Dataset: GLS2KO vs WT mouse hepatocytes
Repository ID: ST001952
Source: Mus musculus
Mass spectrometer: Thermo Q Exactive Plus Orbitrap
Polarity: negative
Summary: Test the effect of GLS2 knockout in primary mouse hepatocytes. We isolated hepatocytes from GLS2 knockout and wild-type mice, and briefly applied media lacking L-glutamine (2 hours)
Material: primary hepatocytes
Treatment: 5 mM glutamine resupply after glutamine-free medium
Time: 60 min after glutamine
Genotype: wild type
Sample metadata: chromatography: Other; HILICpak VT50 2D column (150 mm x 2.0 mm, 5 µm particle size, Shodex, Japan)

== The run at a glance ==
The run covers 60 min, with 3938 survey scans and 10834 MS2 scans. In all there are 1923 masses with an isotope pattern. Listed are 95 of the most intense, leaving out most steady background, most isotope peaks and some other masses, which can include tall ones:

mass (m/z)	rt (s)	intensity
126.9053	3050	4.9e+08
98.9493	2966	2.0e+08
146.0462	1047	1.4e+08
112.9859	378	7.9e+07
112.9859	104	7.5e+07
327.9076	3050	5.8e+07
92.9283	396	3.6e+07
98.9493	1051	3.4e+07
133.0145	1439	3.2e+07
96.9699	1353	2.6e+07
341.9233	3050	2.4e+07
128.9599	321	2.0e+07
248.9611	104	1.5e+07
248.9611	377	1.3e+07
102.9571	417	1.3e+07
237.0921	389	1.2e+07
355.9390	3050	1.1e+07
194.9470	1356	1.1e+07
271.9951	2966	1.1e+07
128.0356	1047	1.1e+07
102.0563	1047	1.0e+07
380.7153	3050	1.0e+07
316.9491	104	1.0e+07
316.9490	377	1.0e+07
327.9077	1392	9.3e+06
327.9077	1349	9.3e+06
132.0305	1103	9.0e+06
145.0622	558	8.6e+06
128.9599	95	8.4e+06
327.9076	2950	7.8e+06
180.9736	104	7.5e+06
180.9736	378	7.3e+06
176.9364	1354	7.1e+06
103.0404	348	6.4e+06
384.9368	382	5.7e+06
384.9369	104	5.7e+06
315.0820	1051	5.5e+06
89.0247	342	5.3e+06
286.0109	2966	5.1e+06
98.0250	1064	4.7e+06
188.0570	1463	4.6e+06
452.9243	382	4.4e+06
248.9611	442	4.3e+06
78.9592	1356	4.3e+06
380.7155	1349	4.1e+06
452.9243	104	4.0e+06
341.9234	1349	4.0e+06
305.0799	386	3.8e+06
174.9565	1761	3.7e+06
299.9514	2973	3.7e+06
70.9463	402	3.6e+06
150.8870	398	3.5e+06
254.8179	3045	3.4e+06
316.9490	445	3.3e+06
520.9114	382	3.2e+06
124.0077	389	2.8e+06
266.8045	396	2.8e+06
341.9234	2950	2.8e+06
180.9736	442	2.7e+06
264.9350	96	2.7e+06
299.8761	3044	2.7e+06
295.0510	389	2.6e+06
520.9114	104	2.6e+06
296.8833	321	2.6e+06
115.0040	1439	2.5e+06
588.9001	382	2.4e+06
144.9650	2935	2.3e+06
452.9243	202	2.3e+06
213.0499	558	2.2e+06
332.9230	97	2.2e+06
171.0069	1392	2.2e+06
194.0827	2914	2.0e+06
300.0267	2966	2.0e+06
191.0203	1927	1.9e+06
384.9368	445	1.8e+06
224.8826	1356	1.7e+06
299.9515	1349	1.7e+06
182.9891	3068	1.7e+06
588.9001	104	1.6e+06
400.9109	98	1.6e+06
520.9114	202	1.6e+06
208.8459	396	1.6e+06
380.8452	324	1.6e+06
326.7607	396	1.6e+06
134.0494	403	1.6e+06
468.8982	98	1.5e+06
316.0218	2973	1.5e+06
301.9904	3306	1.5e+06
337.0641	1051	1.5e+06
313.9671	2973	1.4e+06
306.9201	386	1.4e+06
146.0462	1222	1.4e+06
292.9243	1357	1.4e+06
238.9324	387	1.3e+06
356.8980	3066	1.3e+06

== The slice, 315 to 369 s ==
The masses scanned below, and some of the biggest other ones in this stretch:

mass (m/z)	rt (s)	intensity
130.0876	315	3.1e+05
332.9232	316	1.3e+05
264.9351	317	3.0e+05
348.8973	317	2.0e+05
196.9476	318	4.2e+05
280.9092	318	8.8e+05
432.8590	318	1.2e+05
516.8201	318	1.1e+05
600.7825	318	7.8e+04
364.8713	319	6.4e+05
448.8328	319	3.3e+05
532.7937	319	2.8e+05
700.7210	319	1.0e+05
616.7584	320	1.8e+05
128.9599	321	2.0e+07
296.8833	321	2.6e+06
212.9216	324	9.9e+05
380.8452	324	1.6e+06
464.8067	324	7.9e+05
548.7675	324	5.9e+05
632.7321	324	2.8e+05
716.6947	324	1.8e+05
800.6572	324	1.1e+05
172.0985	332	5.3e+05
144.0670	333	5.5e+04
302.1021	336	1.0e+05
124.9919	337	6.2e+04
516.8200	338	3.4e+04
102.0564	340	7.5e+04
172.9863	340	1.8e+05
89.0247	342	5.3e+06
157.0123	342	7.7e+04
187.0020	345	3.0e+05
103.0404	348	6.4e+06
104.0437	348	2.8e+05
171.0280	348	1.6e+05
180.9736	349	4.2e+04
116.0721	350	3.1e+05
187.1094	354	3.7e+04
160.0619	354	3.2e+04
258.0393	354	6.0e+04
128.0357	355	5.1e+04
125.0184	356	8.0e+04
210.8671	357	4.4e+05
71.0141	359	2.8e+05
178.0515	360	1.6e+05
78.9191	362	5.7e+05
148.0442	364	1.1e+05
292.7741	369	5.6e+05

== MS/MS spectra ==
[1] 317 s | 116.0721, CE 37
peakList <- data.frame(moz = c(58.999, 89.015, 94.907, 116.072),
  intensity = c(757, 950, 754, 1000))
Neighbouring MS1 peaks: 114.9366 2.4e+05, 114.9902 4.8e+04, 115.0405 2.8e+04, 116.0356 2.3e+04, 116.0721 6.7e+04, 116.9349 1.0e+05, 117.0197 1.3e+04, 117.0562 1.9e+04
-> Ion formula C5H10NO2-; adduct and structure open. Much of the strong signal is not assigned to this ion.

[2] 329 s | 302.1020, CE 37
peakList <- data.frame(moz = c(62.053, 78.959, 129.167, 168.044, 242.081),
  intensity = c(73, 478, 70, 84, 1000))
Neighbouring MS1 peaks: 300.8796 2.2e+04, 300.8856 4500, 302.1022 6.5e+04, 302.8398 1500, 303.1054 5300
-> Ion formula C9H21NO8P-; adduct and structure open. Class: Organic phosphoric acids and derivatives.
Annotated peaks: m/z 78.959 O3P-; m/z 168.044 C4H11NO4P-; m/z 242.081 C7H17NO6P- (loss of C2H4O2)
Candidates, with the chance of each: Glycero-3-phosphocholine, C[N+](C)(C)CCOP(=O)([O-])OCC(O)CO as [M+HCOO]- 0.28; CN(C)CCOP(=O)(O)OCC(O)CO as [M+CH3COO]- 0.09; beta-glycerylphosphocholine, C[N+](C)(C)CCOP(=O)([O-])OC(CO)CO as [M+HCOO]- 0.05; not listed 0.58

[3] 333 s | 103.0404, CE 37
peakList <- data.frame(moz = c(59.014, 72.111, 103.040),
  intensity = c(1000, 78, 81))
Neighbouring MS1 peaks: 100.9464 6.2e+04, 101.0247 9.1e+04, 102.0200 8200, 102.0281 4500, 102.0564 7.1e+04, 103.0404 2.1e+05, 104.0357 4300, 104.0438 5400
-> Ion formula C4H7O3-; adduct and structure open. This scan alone may not settle the call.
Annotated peaks: m/z 59.014 C2H3O2- (loss of C2H4O); m/z 103.040 C4H7O3- (precursor)

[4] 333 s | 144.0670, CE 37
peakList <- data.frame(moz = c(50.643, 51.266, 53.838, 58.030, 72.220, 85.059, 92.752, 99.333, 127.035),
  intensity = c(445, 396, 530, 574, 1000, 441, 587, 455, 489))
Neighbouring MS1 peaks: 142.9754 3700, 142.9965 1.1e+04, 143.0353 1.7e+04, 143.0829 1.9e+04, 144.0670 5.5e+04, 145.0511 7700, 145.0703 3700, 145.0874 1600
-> C6H10NO3-; most likely C6H11NO3 as [M-H]-. No structure assigned. Much of the strong signal is not assigned to this ion.

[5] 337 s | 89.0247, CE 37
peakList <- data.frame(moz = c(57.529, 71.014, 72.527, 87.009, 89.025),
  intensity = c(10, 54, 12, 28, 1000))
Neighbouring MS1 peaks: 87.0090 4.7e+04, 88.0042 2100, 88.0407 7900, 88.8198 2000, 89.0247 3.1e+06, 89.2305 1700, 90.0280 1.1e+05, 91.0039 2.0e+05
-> C3H5O3-; most likely C3H6O3 as [M-H]-. No structure assigned. This scan alone may not settle the call.
Annotated peaks: m/z 71.014 C3H3O2- (loss of H2O); m/z 89.025 C3H5O3- (precursor)
Candidates for C3H6O3 [M-H]-, with the chance of each: Dihydroxyacetone, O=C(CO)CO 0.14; prop-2-ene-1,1,2-triol, C=C(O)C(O)O 0.06; 3,3-dihydroxypropanal, O=CCC(O)O 0.05; Methoxyacetic acid, COCC(=O)O 0.03; not listed 0.72

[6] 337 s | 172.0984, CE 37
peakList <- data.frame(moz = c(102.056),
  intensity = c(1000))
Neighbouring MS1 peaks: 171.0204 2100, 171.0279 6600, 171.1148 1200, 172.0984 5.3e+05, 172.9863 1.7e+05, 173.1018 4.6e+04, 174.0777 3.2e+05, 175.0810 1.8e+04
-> C8H14NO3-; most likely C8H15NO3 as [M-H]-. No structure assigned.
Annotated peaks: m/z 102.056 C4H8NO2- (loss of C4H6O)

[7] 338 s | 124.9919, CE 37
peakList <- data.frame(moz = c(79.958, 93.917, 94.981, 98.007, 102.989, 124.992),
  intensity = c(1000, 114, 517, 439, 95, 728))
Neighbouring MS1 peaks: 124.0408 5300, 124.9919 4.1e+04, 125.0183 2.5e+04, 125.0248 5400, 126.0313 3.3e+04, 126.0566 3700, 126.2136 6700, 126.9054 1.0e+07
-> Likely Isethionic acid, O=S(=O)(O)CCO (C2H6O4S, [M-H]-).
Annotated peaks: m/z 94.981 CH3O3S- (loss of CH2O); m/z 124.992 C2H5O4S- (precursor)
Candidates for C2H6O4S [M-H]-, with the chance of each: Isethionic acid, O=S(=O)(O)CCO 0.88; not listed 0.12

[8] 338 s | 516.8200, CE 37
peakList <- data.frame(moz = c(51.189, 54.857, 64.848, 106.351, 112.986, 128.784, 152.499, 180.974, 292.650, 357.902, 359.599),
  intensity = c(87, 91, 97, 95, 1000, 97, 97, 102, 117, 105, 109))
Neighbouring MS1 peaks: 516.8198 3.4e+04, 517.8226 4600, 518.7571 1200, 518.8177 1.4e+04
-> Reads as inorganic or metal-containing ion.

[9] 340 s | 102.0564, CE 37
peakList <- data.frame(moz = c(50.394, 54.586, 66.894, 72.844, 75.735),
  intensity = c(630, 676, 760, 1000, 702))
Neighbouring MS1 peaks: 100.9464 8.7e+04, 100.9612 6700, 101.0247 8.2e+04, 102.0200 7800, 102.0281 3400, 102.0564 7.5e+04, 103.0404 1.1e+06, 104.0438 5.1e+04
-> Ion formula C4H8NO2-; adduct and structure open. May be an in-source fragment. Much of the strong signal is not assigned to this ion.

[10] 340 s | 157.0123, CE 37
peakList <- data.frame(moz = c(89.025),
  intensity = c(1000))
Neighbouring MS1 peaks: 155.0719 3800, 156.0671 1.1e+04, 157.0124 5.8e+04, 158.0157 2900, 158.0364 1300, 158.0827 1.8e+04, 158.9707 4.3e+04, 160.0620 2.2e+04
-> Comes out with scan 5, and together they fit one molecule, C3H6O3, as [M-H]- there and [M-H+HCOONa]- here. So this ion is probably C4H6NaO5-.
Annotated peaks: m/z 89.025 C3H5O3- (loss of CHNaO2)

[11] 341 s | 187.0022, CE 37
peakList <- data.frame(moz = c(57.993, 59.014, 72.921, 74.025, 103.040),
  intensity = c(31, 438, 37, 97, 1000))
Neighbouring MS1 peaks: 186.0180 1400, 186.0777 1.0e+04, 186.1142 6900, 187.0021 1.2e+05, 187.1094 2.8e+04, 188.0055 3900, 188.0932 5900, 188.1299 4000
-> No formula scored well. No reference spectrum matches.

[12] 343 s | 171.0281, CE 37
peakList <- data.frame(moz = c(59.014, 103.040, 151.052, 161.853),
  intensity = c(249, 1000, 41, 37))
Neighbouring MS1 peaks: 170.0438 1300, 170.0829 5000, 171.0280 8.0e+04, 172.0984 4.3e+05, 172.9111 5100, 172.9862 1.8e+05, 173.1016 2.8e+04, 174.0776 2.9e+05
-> C5H8NaO5-; most likely C4H8O3 as [M-H+HCOONa]-. No structure assigned. This ion alone may not settle the call.
Annotated peaks: m/z 59.014 C2H3O2-; m/z 103.040 C4H7O3- (loss of CHNaO2)

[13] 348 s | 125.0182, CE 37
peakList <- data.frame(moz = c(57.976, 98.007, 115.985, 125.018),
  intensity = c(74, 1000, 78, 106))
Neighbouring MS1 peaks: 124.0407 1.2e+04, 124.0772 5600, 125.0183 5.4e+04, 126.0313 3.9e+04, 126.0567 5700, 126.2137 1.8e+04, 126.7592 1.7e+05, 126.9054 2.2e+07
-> C5H5N2S-; most likely C5H6N2S as [M-H]-. No structure assigned.
Annotated peaks: m/z 57.976 CNS- (loss of C4H5N); m/z 98.007 C4H4NS- (loss of HCN); m/z 125.018 C5H5N2S- (precursor)
Candidates for C5H6N2S [M-H]-, with the chance of each: 2-isothiocyanato-2-methylpropanenitrile, CC(C)(C#N)N=C=S 0.07; CCC(C#N)SC#N (in silico) 0.04; not listed 0.89

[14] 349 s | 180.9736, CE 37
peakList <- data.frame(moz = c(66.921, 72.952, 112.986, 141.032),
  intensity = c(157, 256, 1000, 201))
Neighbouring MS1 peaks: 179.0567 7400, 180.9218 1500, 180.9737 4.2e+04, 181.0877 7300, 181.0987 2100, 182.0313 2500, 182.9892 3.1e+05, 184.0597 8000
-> Tentatively Trifluoroacetic acid, O=C(O)C(F)(F)F (C2HF3O2, [M-H+HCOONa]-). This ion alone may not settle the call.
Annotated peaks: m/z 112.986 C2F3O2- (loss of CHNaO2)

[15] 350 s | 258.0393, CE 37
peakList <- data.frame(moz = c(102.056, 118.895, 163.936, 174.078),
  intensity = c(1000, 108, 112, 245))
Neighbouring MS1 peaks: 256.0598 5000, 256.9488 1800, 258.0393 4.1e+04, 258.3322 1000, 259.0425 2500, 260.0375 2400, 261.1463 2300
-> Tentative composition C6H13NO8P-.
Annotated peaks: m/z 102.056 C4H8NO2-
Candidates for C6H14NO8P [M-H]-, with the chance of each: Glucosamine-1P, NC1C(OP(=O)(O)O)OC(CO)C(O)C1O 0.37; not listed 0.63

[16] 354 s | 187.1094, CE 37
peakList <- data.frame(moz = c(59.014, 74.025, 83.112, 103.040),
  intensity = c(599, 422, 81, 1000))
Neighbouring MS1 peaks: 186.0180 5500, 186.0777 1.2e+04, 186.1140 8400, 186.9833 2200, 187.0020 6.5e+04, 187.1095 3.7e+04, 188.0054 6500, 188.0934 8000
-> C8H15N2O3-; most likely C8H16N2O3 as [M-H]-. No structure assigned. The spectrum may be mixed.
Annotated peaks: m/z 59.014 C2H3O2-; m/z 74.025 C2H4NO2-; m/z 103.040 C4H7O3- (loss of C4H8N2)

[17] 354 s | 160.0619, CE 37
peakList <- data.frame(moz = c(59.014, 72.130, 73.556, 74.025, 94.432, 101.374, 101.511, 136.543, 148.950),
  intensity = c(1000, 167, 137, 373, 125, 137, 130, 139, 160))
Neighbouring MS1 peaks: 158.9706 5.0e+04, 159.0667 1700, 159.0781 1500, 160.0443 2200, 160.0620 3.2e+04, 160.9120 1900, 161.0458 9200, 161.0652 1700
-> Ion formula C6H10NO4-; adduct and structure open.
Annotated peaks: m/z 59.014 C2H3O2-; m/z 74.025 C2H4NO2- (loss of C4H6O2)

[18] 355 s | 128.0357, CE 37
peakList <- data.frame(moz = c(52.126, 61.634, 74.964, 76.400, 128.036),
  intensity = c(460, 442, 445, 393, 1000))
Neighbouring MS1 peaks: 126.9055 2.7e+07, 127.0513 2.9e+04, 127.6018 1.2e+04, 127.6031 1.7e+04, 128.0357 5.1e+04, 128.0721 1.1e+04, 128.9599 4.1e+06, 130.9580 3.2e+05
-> Tentative composition C5H6NO3-. This scan alone may not settle the call. Much of the strong signal is not assigned to this ion.

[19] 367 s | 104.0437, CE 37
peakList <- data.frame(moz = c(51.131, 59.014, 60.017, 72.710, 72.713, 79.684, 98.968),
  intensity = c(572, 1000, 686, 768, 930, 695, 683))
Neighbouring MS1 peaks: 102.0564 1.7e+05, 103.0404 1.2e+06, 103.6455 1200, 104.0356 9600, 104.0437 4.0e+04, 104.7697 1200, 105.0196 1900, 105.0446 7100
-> Ion formula C4H7O3-; adduct and structure open. The selected precursor is its M+1 isotope peak.

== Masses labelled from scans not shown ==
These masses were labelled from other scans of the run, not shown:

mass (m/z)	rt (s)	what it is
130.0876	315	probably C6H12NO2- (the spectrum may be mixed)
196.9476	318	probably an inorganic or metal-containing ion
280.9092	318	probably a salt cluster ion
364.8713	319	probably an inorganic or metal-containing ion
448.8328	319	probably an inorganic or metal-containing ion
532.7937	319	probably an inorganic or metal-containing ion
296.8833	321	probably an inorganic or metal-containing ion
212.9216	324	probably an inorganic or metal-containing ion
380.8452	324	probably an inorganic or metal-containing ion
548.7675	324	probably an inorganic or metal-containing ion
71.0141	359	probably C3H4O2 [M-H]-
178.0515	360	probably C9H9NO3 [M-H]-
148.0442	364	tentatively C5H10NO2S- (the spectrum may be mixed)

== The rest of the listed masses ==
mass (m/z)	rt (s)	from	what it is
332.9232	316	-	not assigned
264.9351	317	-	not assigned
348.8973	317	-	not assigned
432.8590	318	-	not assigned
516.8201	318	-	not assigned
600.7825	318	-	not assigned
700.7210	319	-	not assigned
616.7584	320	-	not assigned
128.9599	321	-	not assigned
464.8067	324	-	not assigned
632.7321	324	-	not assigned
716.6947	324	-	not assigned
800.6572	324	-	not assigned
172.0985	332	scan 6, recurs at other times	probably C8H15NO3 [M-H]- (perhaps background, or a peak's tail)
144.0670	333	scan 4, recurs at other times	probably C6H11NO3 [M-H]- (the spectrum may be mixed) (perhaps background, or a peak's tail)
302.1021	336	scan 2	C9H21NO8P-
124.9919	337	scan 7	likely Isethionic acid, C2H6O4S [M-H]-
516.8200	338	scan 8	probably an inorganic or metal-containing ion
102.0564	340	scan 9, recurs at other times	probably C4H8NO2- (the spectrum may be mixed) (perhaps background, or a peak's tail)
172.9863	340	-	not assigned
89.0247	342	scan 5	probably C3H6O3 [M-H]-
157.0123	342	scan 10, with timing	probably [M-H+HCOONa]- of the molecule that gives 89.0247 (C3H6O3)
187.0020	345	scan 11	not assigned
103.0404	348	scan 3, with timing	probably [M-H]- of the molecule that gives 171.0280 (C4H8O3)
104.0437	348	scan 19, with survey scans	probably an isotope peak of 103.0404
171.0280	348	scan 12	probably C4H8O3 [M-H+HCOONa]-
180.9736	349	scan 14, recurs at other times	tentatively Trifluoroacetic acid, C2HF3O2 [M-H+HCOONa]-, usually a lab contaminant (perhaps background, or a peak's tail)
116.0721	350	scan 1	probably C5H10NO2- (the spectrum may be mixed)
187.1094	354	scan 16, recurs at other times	probably C8H16N2O3 [M-H]- (the spectrum may be mixed) (perhaps background, or a peak's tail)
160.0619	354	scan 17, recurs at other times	C6H10NO4- (perhaps background, or a peak's tail)
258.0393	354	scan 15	tentatively C6H13NO8P-
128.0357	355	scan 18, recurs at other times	tentatively C5H6NO3- (the spectrum may be mixed) (perhaps background, or a peak's tail)
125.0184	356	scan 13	probably C5H6N2S [M-H]-
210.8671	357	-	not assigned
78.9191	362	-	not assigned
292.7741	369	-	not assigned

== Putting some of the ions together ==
- At 342 s, 2 masses probably come from one molecule, C3H6O3: 89.0247 [M-H]- and 157.0123 [M-H+HCOONa]-.
- At 348 s, 2 masses probably come from one molecule, C4H8O3: 171.0280 [M-H+HCOONa]- and 103.0404 [M-H]-.